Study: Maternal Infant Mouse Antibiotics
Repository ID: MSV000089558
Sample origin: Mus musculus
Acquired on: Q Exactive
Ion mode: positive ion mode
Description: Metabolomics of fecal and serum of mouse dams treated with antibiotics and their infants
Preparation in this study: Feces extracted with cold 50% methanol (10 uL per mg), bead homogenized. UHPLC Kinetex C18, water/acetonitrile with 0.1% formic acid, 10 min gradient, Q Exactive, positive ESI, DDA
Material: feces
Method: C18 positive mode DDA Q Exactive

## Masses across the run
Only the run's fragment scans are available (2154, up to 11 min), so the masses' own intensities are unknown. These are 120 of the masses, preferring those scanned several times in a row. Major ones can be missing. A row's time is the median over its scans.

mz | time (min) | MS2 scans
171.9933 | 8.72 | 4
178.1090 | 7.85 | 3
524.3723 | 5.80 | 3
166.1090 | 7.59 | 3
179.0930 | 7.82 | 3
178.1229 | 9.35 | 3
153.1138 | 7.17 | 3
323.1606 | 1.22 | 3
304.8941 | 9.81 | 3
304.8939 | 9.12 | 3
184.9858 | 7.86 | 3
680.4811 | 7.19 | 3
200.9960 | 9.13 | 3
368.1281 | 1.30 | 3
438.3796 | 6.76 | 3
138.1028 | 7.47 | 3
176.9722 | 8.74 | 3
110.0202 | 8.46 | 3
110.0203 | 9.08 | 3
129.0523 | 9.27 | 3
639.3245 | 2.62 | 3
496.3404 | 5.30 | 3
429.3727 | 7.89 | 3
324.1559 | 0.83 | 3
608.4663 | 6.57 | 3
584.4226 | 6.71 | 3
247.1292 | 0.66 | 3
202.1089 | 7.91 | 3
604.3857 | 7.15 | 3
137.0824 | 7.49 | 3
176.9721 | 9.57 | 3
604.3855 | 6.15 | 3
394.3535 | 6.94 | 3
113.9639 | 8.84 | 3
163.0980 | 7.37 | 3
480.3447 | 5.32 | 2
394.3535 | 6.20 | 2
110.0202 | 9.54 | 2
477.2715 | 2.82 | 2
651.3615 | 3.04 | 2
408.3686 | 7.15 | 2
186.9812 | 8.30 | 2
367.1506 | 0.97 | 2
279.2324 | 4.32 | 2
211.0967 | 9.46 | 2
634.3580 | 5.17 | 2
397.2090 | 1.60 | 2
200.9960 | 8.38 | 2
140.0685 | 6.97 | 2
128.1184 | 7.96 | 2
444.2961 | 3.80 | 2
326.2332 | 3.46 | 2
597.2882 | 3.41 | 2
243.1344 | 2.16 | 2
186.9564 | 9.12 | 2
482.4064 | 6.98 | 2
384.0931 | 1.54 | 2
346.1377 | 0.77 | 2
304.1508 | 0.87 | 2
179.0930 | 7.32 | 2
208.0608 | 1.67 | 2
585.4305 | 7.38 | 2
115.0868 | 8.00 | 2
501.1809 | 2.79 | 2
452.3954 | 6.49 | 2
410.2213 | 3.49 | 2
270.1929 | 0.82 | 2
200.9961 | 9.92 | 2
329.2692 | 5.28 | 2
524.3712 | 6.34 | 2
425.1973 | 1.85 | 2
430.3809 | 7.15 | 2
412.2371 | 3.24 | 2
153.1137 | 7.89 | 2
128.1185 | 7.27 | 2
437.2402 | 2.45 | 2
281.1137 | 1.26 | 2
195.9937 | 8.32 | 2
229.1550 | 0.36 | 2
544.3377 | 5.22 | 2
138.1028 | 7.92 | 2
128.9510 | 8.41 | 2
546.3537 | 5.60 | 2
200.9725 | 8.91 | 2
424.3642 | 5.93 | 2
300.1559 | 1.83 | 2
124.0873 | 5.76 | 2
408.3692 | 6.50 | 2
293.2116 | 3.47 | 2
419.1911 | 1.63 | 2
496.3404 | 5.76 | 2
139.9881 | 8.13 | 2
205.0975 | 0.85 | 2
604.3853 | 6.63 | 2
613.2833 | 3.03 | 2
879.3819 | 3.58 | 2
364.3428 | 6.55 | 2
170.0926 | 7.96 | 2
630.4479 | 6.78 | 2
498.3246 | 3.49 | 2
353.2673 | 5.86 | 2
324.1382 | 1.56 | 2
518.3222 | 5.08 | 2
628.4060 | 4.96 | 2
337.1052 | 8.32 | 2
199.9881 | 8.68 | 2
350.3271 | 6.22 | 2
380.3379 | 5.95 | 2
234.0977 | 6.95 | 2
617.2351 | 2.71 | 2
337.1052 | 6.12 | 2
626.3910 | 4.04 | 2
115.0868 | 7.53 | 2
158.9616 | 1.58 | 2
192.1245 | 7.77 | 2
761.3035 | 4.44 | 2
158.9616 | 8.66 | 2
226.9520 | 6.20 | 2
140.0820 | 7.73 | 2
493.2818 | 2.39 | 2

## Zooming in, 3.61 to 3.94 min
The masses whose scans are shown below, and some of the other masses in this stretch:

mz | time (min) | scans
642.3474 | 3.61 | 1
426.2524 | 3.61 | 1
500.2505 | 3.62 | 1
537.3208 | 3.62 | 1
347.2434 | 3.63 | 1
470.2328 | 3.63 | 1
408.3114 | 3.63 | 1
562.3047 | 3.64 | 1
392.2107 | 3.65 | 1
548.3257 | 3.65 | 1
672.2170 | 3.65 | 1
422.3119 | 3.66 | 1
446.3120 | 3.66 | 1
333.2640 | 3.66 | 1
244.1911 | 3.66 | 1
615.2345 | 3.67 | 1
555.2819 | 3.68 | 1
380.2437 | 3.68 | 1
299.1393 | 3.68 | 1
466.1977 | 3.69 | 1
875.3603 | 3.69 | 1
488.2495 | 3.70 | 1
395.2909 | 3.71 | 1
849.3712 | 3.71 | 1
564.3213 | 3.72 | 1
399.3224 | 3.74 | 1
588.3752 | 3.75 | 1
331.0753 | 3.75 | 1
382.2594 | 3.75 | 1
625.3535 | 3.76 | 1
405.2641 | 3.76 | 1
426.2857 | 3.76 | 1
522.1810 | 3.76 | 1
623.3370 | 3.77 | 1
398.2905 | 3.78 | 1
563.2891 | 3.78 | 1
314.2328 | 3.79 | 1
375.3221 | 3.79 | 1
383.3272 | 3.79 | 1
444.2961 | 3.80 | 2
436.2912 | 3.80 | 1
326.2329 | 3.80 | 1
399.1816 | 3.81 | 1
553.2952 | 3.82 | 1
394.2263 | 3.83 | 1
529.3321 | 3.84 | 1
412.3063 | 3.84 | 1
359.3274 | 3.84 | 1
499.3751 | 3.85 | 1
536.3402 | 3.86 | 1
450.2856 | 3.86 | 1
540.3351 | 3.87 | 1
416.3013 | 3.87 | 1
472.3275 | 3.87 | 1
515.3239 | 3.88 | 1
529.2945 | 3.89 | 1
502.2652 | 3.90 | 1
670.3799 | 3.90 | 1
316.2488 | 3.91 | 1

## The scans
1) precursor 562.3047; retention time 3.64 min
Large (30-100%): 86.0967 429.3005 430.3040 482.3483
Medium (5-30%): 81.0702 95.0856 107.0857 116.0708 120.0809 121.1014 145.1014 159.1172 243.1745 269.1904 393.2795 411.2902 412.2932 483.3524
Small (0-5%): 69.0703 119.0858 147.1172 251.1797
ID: Best ion formula, uncertain: C27H48NO9S+.

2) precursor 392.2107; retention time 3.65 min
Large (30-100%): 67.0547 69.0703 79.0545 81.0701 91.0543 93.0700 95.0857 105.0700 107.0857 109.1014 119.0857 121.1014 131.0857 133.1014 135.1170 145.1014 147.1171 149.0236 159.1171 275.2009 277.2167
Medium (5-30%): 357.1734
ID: C18H34NO6S+; most likely C18H30O6S as [M+NH4]+. No structure assigned. Confidence 0.72.
Assigned peaks: 67.0547 C5H7+; 69.0703 C5H9+; 79.0545 C6H7+; 81.0701 C6H9+; 91.0543 C7H7+; 93.0700 C7H9+; 95.0857 C7H11+; 105.0700 C8H9+; 107.0857 C8H11+; 109.1014 C8H13+; 119.0857 C9H11+; 121.1014 C9H13+; 131.0857 C10H11+; 133.1014 C10H13+; 135.1170 C10H15+; 145.1014 C11H13+; 147.1171 C11H15+; 149.0236 C8H5O3+; 159.1171 C12H15+; 357.1734 C18H29O5S+

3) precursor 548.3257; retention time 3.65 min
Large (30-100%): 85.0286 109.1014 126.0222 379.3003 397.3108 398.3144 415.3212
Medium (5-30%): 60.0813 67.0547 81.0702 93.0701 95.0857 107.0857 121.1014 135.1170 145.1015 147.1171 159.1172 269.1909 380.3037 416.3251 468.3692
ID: C27H50NO8S+; most likely C27H49NO8S as [M+H]+. No structure assigned. Confidence 0.76.
Assigned peaks: 60.0813 C3H10N+; 67.0547 C5H7+; 81.0702 C6H9+; 85.0286 C4H5O2+; 93.0701 C7H9+; 95.0857 C7H11+; 107.0857 C8H11+; 109.1014 C8H13+; 121.1014 C9H13+; 126.0222 C2H8NO3S+; 135.1170 C10H15+; 145.1015 C11H13+; 147.1171 C11H15+; 159.1172 C12H15+; 269.1909 C19H25O+; 468.3692 C27H50NO5+

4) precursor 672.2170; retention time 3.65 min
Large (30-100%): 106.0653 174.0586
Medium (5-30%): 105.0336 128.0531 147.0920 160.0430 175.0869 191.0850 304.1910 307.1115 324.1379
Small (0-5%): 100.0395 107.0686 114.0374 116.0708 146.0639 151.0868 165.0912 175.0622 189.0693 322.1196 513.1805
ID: Fragments with one fitting formula: 147.0920 C9H11N2+, 106.0653 C7H8N+.

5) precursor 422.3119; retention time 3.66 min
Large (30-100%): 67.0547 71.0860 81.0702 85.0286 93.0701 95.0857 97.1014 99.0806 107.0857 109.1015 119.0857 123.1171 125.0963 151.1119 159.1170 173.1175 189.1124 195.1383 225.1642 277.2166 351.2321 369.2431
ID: Probably MG 18:1;O3, C21H40O7, as [M+NH4]+. Confidence 0.82.
Assigned peaks: 67.0547 C5H7+; 71.0860 C5H11+; 81.0702 C6H9+; 85.0286 C4H5O2+; 93.0701 C7H9+; 95.0857 C7H11+; 97.1014 C7H13+; 99.0806 C6H11O+; 107.0857 C8H11+; 109.1015 C8H13+; 119.0857 C9H11+; 123.1171 C9H15+; 125.0963 C8H13O+; 151.1119 C10H15O+; 159.1170 C12H15+; 173.1175 C9H17O3+; 189.1124 C9H17O4+; 195.1383 C12H19O2+; 225.1642 C17H21+; 277.2166 C18H29O2+

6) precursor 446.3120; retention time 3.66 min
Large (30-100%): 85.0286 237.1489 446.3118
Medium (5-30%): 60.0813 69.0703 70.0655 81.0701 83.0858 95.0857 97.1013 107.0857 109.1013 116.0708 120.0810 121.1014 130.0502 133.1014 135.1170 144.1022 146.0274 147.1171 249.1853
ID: Best ion formula, uncertain: C23H44NO7+. Another ion of the same compound would help confirm this. Confidence 0.86.
Assigned peaks: 60.0813 C3H10N+; 69.0703 C5H9+; 70.0655 C4H8N+; 81.0701 C6H9+; 83.0858 C6H11+; 85.0286 C4H5O2+; 95.0857 C7H11+; 97.1013 C7H13+; 107.0857 C8H11+; 109.1013 C8H13+; 116.0708 C5H10NO2+; 120.0810 C8H10N+; 121.1014 C9H13+; 130.0502 C5H8NO3+; 133.1014 C10H13+; 135.1170 C10H15+; 144.1022 C7H14NO2+; 147.1171 C11H15+; 237.1489 C14H21O3+; 446.3118 precursor

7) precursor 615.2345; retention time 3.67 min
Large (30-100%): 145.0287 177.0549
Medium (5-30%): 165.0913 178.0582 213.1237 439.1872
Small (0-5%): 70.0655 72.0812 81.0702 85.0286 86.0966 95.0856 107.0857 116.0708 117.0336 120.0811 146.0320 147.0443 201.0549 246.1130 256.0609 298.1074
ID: Best ion formula, uncertain: C34H35N2O9+. Confidence 0.66.
Assigned peaks: 145.0287 C9H5O2+; 165.0913 C10H13O2+; 177.0549 C10H9O3+; 201.0549 C12H9O3+; 213.1237 C10H17N2O3+; 439.1872 C24H27N2O6+

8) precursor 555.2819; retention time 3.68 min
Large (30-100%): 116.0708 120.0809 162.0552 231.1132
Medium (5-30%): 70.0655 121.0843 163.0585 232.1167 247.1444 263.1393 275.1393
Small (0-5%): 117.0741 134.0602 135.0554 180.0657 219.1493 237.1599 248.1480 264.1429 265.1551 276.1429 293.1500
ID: Best ion formula, uncertain: C29H39N4O7+. Confidence 0.87.
Assigned peaks: 70.0655 C4H8N+; 116.0708 C5H10NO2+; 120.0809 C8H10N+; 162.0552 C9H8NO2+; 231.1132 C13H15N2O2+; 247.1444 C14H19N2O2+; 263.1393 C14H19N2O3+; 275.1393 C15H19N2O3+

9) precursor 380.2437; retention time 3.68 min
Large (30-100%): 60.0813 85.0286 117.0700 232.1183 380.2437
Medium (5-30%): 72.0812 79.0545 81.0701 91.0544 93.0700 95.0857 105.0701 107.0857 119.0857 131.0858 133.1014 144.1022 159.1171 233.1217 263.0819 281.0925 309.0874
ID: Level 3: CAR 14:4;O | C21H33NO5 | [M+H]+.
Assigned peaks: 60.0813 C3H10N+; 72.0812 C4H10N+; 79.0545 C6H7+; 81.0701 C6H9+; 85.0286 C4H5O2+; 91.0544 C7H7+; 93.0700 C7H9+; 95.0857 C7H11+; 105.0701 C8H9+; 107.0857 C8H11+; 117.0700 C9H9+; 119.0857 C9H11+; 131.0858 C10H11+; 133.1014 C10H13+; 144.1022 C7H14NO2+; 159.1171 C12H15+; 232.1183 C10H18NO5+; 380.2437 precursor

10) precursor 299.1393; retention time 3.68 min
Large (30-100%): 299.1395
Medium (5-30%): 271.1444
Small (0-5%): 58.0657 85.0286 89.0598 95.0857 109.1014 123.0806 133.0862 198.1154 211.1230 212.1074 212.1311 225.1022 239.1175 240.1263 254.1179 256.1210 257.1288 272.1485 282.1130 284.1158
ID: C17H19N2O3+; most likely C17H18N2O3 as [M+H]+. No structure assigned. Confidence 0.82.
Assigned peaks: 58.0657 C3H8N+; 85.0286 C4H5O2+; 95.0857 C7H11+; 109.1014 C8H13+; 123.0806 C8H11O+; 211.1230 C14H15N2+; 212.1074 C14H14NO+; 212.1311 C14H16N2+•; 225.1022 C14H13N2O+; 239.1175 C15H15N2O+; 240.1263 C15H16N2O+•; 254.1179 C16H16NO2+; 257.1288 C15H17N2O2+; 271.1444 C16H19N2O2+; 282.1130 C17H16NO3+; 284.1158 C16H16N2O3+•; 299.1395 precursor

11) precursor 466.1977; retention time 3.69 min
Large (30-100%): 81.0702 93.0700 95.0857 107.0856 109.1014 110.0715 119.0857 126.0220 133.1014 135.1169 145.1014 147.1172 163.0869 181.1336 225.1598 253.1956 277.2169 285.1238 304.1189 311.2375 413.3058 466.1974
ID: Best ion formula, uncertain: C25H28N3O6+. The call may need more than this one scan. Confidence 0.53.
Possible structures for C25H27N3O6 [M+H]+ (probability): Uroerythrin, C=CC1=C(C)C(=O)N=C1C=c1[nH]c(=Cc2[nH]c(O)c(C)c2CCC(=O)O)c(CCC(=O)O)c1C: 0.11; C=CC1=C(C)C(=Cc2[nH]c(C=C3NC(=O)C(C)=C3CCC(=O)O)c(CCC(=O)O)c2C)NC1=O: 0.10; other: 0.79
Assigned peaks: 81.0702 C6H9+; 93.0700 C7H9+; 95.0857 C7H11+; 107.0856 C8H11+; 109.1014 C8H13+; 110.0715 C5H8N3+; 119.0857 C9H11+; 133.1014 C10H13+; 135.1169 C10H15+; 145.1014 C11H13+; 147.1172 C11H15+; 163.0869 C9H11N2O+; 181.1336 C10H17N2O+; 225.1598 C12H21N2O2+; 253.1956 C19H25+; 285.1238 C16H17N2O3+; 304.1189 C16H18NO5+; 466.1974 precursor

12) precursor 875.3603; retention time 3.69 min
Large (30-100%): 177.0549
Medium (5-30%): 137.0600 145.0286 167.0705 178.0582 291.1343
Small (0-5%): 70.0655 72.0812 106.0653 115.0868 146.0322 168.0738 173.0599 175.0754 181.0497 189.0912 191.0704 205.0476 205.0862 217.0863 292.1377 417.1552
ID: Fragments with one fitting formula: 167.0705 C9H11O3+, 137.0600 C8H9O2+.

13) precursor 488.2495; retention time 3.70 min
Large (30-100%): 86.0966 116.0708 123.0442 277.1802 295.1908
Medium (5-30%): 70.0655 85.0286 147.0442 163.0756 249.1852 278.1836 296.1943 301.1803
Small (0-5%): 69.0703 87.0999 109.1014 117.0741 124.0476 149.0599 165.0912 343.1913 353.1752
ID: Ion formula C23H38NO10+; adduct and structure open. Confidence 0.98.
Assigned peaks: 69.0703 C5H9+; 85.0286 C4H5O2+; 123.0442 C7H7O2+; 147.0442 C9H7O2+; 163.0756 C10H11O2+; 249.1852 C16H25O2+; 277.1802 C17H25O3+; 295.1908 C17H27O4+

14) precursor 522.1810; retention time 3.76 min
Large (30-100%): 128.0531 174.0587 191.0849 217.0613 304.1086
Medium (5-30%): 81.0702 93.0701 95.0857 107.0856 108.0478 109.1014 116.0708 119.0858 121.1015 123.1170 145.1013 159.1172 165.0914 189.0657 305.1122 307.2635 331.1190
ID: Fragments with one fitting formula: 165.0914 C10H13O2+, 159.1172 C12H15+, 145.1013 C11H13+, 123.1170 C9H15+, 121.1015 C9H13+, 119.0858 C9H11+, 116.0708 C5H10NO2+, 109.1014 C8H13+, 107.0856 C8H11+, 95.0857 C7H11+, 93.0701 C7H9+, 81.0702 C6H9+.

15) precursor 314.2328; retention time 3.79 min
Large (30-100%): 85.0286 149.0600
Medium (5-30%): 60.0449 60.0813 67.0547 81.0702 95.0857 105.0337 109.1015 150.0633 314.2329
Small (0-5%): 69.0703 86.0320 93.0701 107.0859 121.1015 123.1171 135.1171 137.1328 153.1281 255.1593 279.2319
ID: [M+H]+ of CAR 10:1, C17H31NO4 (rule-based lipid annotation).
Assigned peaks: 60.0449 C2H6NO+; 60.0813 C3H10N+; 67.0547 C5H7+; 81.0702 C6H9+; 85.0286 C4H5O2+; 95.0857 C7H11+; 105.0337 C7H5O+; 109.1015 C8H13+; 149.0600 C9H9O2+; 255.1593 C14H23O4+; 314.2329 precursor

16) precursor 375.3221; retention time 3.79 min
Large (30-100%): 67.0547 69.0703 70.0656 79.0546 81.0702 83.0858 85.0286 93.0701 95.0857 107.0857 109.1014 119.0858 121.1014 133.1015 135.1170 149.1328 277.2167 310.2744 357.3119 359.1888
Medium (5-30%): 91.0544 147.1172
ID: Best ion formula, uncertain: C20H43N2O4+. Confidence 0.74.
Assigned peaks: 67.0547 C5H7+; 69.0703 C5H9+; 70.0656 C4H8N+; 79.0546 C6H7+; 81.0702 C6H9+; 83.0858 C6H11+; 85.0286 C4H5O2+; 91.0544 C7H7+; 93.0701 C7H9+; 95.0857 C7H11+; 107.0857 C8H11+; 109.1014 C8H13+; 119.0858 C9H11+; 121.1014 C9H13+; 133.1015 C10H13+; 135.1170 C10H15+; 147.1172 C11H15+; 149.1328 C11H17+; 310.2744 C19H36NO2+; 357.3119 C20H41N2O3+

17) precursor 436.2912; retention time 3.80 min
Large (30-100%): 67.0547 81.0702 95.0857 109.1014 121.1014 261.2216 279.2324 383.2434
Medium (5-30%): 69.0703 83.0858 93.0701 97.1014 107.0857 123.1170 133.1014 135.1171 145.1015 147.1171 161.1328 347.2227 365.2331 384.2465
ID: C21H42NO8+; most likely C21H38O8 as [M+NH4]+. No structure assigned. Confidence 0.92.
Assigned peaks: 67.0547 C5H7+; 69.0703 C5H9+; 81.0702 C6H9+; 83.0858 C6H11+; 93.0701 C7H9+; 95.0857 C7H11+; 97.1014 C7H13+; 107.0857 C8H11+; 109.1014 C8H13+; 121.1014 C9H13+; 123.1170 C9H15+; 133.1014 C10H13+; 135.1171 C10H15+; 145.1015 C11H13+; 147.1171 C11H15+; 161.1328 C12H17+; 261.2216 C18H29O+; 279.2324 C18H31O2+; 347.2227 C21H31O4+; 365.2331 C21H33O5+; 383.2434 C21H35O6+

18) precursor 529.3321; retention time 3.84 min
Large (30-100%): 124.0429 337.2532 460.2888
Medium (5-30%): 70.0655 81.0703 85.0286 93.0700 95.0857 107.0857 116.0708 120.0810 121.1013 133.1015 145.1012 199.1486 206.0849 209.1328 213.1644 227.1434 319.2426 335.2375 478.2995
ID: Fragments with one fitting formula: 145.1012 C11H13+, 133.1015 C10H13+, 121.1013 C9H13+, 120.0810 C8H10N+, 116.0708 C5H10NO2+, 107.0857 C8H11+, 95.0857 C7H11+, 93.0700 C7H9+, 85.0286 C4H5O2+, 81.0703 C6H9+, 70.0655 C4H8N+. Commonly read as 120.0810 (phenylalanine immonium), 70.0655 (proline immonium), though other structures fit. Candidate ion formulas, none certain: C27H49N2O6S+ 0.23.

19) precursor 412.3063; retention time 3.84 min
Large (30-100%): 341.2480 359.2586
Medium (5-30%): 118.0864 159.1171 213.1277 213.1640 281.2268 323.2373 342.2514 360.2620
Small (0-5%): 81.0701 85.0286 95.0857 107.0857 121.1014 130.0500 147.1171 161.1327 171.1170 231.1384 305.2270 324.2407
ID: Ion formula C23H42NO5+; adduct and structure open. Confidence 1.00.
Assigned peaks: 85.0286 C4H5O2+; 159.1171 C12H15+; 171.1170 C13H15+; 213.1277 C15H17O+; 213.1640 C16H21+; 281.2268 C21H29+; 323.2373 C23H31O+; 341.2480 C23H33O2+; 359.2586 C23H35O3+

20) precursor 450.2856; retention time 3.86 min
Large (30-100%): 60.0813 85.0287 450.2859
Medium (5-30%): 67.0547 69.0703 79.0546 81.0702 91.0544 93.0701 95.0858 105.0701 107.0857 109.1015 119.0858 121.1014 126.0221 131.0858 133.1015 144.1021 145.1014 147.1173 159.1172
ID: Ion formula C25H40NO6+; adduct and structure open. Confidence 1.00.
Assigned peaks: 60.0813 C3H10N+; 67.0547 C5H7+; 69.0703 C5H9+; 79.0546 C6H7+; 81.0702 C6H9+; 85.0287 C4H5O2+; 91.0544 C7H7+; 93.0701 C7H9+; 95.0858 C7H11+; 105.0701 C8H9+; 107.0857 C8H11+; 109.1015 C8H13+; 119.0858 C9H11+; 121.1014 C9H13+; 131.0858 C10H11+; 133.1015 C10H13+; 144.1021 C7H14NO2+; 145.1014 C11H13+; 147.1173 C11H15+; 159.1172 C12H15+; 450.2859 precursor

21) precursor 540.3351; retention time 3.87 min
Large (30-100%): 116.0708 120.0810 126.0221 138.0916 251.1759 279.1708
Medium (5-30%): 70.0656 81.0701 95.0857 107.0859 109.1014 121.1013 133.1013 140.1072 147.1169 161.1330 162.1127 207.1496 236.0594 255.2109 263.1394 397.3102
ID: Fragments with one fitting formula: 162.1127 C7H16NO3+, 161.1330 C12H17+, 147.1169 C11H15+, 140.1072 C8H14NO+, 138.0916 C8H12NO+, 133.1013 C10H13+, 121.1013 C9H13+, 120.0810 C8H10N+, 116.0708 C5H10NO2+, 109.1014 C8H13+, 107.0859 C8H11+, 95.0857 C7H11+, 81.0701 C6H9+, 70.0656 C4H8N+. Commonly read as 120.0810 (phenylalanine immonium), 70.0656 (proline immonium), though other structures fit.

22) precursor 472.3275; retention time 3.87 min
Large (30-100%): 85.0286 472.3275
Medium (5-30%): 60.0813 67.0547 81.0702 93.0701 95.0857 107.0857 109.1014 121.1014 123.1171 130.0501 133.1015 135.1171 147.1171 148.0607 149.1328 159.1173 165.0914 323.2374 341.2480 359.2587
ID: Ion formula C25H46NO7+; adduct and structure open. Confidence 0.99. Likely class: Fatty Acyls.
Assigned peaks: 60.0813 C3H10N+; 67.0547 C5H7+; 81.0702 C6H9+; 85.0286 C4H5O2+; 93.0701 C7H9+; 95.0857 C7H11+; 107.0857 C8H11+; 109.1014 C8H13+; 121.1014 C9H13+; 123.1171 C9H15+; 130.0501 C5H8NO3+; 133.1015 C10H13+; 135.1171 C10H15+; 147.1171 C11H15+; 148.0607 C5H10NO4+; 149.1328 C11H17+; 159.1173 C12H15+; 165.0914 C10H13O2+; 323.2374 C23H31O+; 341.2480 C23H33O2+; 359.2587 C23H35O3+; 472.3275 precursor

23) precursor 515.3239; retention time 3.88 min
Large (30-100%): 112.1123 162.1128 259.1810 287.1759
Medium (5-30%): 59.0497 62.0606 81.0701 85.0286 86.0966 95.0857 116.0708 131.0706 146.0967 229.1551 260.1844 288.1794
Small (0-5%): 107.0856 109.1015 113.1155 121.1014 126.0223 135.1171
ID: C28H43N4O5+; most likely C28H42N4O5 as [M+H]+. No structure assigned. This scan alone may not settle the call. Confidence 0.80.
Assigned peaks: 59.0497 C3H7O+; 62.0606 C2H8NO+; 81.0701 C6H9+; 85.0286 C4H5O2+; 86.0966 C5H12N+; 95.0857 C7H11+; 107.0856 C8H11+; 109.1015 C8H13+; 112.1123 C7H14N+; 116.0708 C5H10NO2+; 121.1014 C9H13+; 131.0706 C6H11O3+; 146.0967 C10H12N+; 162.1128 C7H16NO3+; 229.1551 C11H21N2O3+; 259.1810 C16H23N2O+; 287.1759 C17H23N2O2+

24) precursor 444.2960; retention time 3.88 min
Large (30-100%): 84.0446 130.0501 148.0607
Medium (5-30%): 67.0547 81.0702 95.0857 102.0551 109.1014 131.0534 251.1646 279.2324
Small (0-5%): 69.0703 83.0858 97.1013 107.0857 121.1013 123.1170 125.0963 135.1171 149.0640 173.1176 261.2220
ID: Tentatively 2-(17-carboxyheptadecanoylamino)pentanedioic acid, O=C(O)CCCCCCCCCCCCCCCCC(=O)NC(CCC(=O)O)C(=O)O or a related isomer (C23H41NO7, [M+H]+). Confidence 0.52.
Possible structures for C23H41NO7 [M+H]+ (probability): 2-(17-carboxyheptadecanoylamino)pentanedioic acid, O=C(O)CCCCCCCCCCCCCCCCC(=O)NC(CCC(=O)O)C(=O)O: 0.17; O=C(O)CCC(NC(=O)CCCCCCCC1OC1CCCCCCCCO)C(=O)O (in silico): 0.05; CCCCCCC(O)CC1OC1CCCCCCCC(=O)NC(CCC(=O)O)C(=O)O (in silico): 0.04; other: 0.74
Assigned peaks: 67.0547 C5H7+; 81.0702 C6H9+; 84.0446 C4H6NO+; 95.0857 C7H11+; 102.0551 C4H8NO2+; 109.1014 C8H13+; 130.0501 C5H8NO3+; 148.0607 C5H10NO4+; 251.1646 C15H23O3+; 279.2324 C18H31O2+

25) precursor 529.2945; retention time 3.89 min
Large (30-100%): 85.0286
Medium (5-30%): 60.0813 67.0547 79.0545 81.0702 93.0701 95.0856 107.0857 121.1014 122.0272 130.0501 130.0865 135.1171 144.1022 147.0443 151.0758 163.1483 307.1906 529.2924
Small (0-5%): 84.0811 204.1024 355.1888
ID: Candidate ion formulas, none certain: C26H45N2O7S+ 0.58. Assuming C26H45N2O7S+: fragment formulas: 307.1906 C18H27O4+, 204.1024 C12H14NO2+, 163.1483 C12H19+, 151.0758 C9H11O2+, 147.0443 C9H7O2+, 144.1022 C7H14NO2+, 135.1171 C10H15+, 130.0865 C6H12NO2+, 130.0501 C5H8NO3+, 122.0272 C3H8NO2S+, 121.1014 C9H13+, 107.0857 C8H11+, 95.0856 C7H11+, 93.0701 C7H9+, 85.0286 C4H5O2+, 84.0811 C5H10N+, 81.0702 C6H9+, 79.0545 C6H7+, 67.0547 C5H7+, 60.0813 C3H10N+.

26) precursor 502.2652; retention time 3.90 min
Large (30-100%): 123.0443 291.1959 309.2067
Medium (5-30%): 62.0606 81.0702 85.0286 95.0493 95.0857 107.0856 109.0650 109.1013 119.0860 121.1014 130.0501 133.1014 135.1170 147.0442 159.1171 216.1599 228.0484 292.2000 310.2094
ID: Best ion formula, uncertain: C24H40NO10+. Confidence 0.53.
Assigned peaks: 81.0702 C6H9+; 85.0286 C4H5O2+; 95.0493 C6H7O+; 95.0857 C7H11+; 107.0856 C8H11+; 109.0650 C7H9O+; 109.1013 C8H13+; 119.0860 C9H11+; 121.1014 C9H13+; 123.0443 C7H7O2+; 133.1014 C10H13+; 135.1170 C10H15+; 147.0442 C9H7O2+; 159.1171 C12H15+; 216.1599 C11H22NO3+; 291.1959 C18H27O3+; 309.2067 C18H29O4+

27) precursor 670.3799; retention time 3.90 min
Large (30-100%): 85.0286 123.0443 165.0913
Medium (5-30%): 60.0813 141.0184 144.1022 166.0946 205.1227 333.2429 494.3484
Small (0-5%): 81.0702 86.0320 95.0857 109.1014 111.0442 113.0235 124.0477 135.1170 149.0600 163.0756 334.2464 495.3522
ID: Losses from the precursor: C6H8O6 to 494.3484. Candidate ion formulas, none certain: C34H56NO12+ 0.59. Assuming C34H56NO12+: fragment formulas: 494.3484 C28H48NO6+, 333.2429 C21H33O3+, 205.1227 C13H17O2+, 165.0913 C10H13O2+, 141.0184 C6H5O4+, 123.0443 C7H7O2+, 109.1014 C8H13+, 95.0857 C7H11+, 85.0286 C4H5O2+, 81.0702 C6H9+.

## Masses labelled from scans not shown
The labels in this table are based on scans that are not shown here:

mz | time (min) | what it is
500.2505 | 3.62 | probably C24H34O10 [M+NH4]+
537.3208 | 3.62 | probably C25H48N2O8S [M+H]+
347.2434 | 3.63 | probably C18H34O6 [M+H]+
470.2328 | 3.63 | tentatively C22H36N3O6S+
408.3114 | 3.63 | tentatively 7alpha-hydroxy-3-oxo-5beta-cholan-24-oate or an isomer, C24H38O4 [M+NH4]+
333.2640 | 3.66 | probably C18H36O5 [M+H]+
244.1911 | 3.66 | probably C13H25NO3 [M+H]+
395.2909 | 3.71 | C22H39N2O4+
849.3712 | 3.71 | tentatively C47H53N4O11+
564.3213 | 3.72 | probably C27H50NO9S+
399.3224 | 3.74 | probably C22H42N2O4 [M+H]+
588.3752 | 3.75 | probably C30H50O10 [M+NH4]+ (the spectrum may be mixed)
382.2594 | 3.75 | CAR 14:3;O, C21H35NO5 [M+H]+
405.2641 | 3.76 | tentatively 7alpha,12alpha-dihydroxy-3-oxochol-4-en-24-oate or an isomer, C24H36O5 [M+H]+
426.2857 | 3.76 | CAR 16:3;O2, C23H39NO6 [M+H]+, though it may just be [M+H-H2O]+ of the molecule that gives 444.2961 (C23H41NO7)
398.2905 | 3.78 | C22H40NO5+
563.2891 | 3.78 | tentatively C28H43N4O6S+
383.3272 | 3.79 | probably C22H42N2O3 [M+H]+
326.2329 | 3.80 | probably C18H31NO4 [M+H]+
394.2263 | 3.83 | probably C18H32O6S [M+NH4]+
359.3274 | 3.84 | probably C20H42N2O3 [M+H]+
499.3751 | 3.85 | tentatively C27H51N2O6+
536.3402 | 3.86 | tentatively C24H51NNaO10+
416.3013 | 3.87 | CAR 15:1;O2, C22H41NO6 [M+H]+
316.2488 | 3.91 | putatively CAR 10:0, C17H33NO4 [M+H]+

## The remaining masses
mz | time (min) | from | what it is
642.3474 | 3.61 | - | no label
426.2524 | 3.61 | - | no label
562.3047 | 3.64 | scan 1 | tentatively C27H48NO9S+
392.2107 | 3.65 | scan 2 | probably C18H30O6S [M+NH4]+
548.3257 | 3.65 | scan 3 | probably C27H49NO8S [M+H]+
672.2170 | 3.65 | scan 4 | no label
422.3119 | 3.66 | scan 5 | likely MG 18:1;O3, C21H40O7 [M+NH4]+
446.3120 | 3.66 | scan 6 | tentatively C23H44NO7+
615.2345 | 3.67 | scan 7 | tentatively C34H35N2O9+
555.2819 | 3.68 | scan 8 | tentatively C29H39N4O7+
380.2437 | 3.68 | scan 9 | CAR 14:4;O, C21H33NO5 [M+H]+
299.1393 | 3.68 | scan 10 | probably C17H18N2O3 [M+H]+
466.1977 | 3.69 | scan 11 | tentatively C25H28N3O6+
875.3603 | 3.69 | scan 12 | no label
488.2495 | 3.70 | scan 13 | C23H38NO10+
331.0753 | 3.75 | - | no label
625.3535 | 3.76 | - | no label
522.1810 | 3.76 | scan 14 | no label
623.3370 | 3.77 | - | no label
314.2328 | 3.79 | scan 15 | CAR 10:1, C17H31NO4 [M+H]+
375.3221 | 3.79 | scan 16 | tentatively C20H43N2O4+
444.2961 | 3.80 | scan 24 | tentatively 2-(17-carboxyheptadecanoylamino)pentanedioic acid or an isomer, C23H41NO7 [M+H]+
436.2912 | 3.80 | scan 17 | probably C21H38O8 [M+NH4]+
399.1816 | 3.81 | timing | probably [M+Na]+ of the molecule that gives 394.2263 (C18H32O6S)
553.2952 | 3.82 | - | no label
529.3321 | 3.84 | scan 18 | no label
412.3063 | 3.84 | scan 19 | C23H42NO5+
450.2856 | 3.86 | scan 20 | C25H40NO6+
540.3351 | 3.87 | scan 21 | no label
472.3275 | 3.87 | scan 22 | C25H46NO7+
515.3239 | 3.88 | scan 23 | probably C28H42N4O5 [M+H]+
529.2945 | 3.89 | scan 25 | no label
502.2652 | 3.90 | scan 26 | tentatively C24H40NO10+
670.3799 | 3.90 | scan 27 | no label

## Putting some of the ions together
- At 3.83 min, 2 masses probably come from one molecule, C18H32O6S: 394.2263 [M+NH4]+ and 399.1816 [M+Na]+.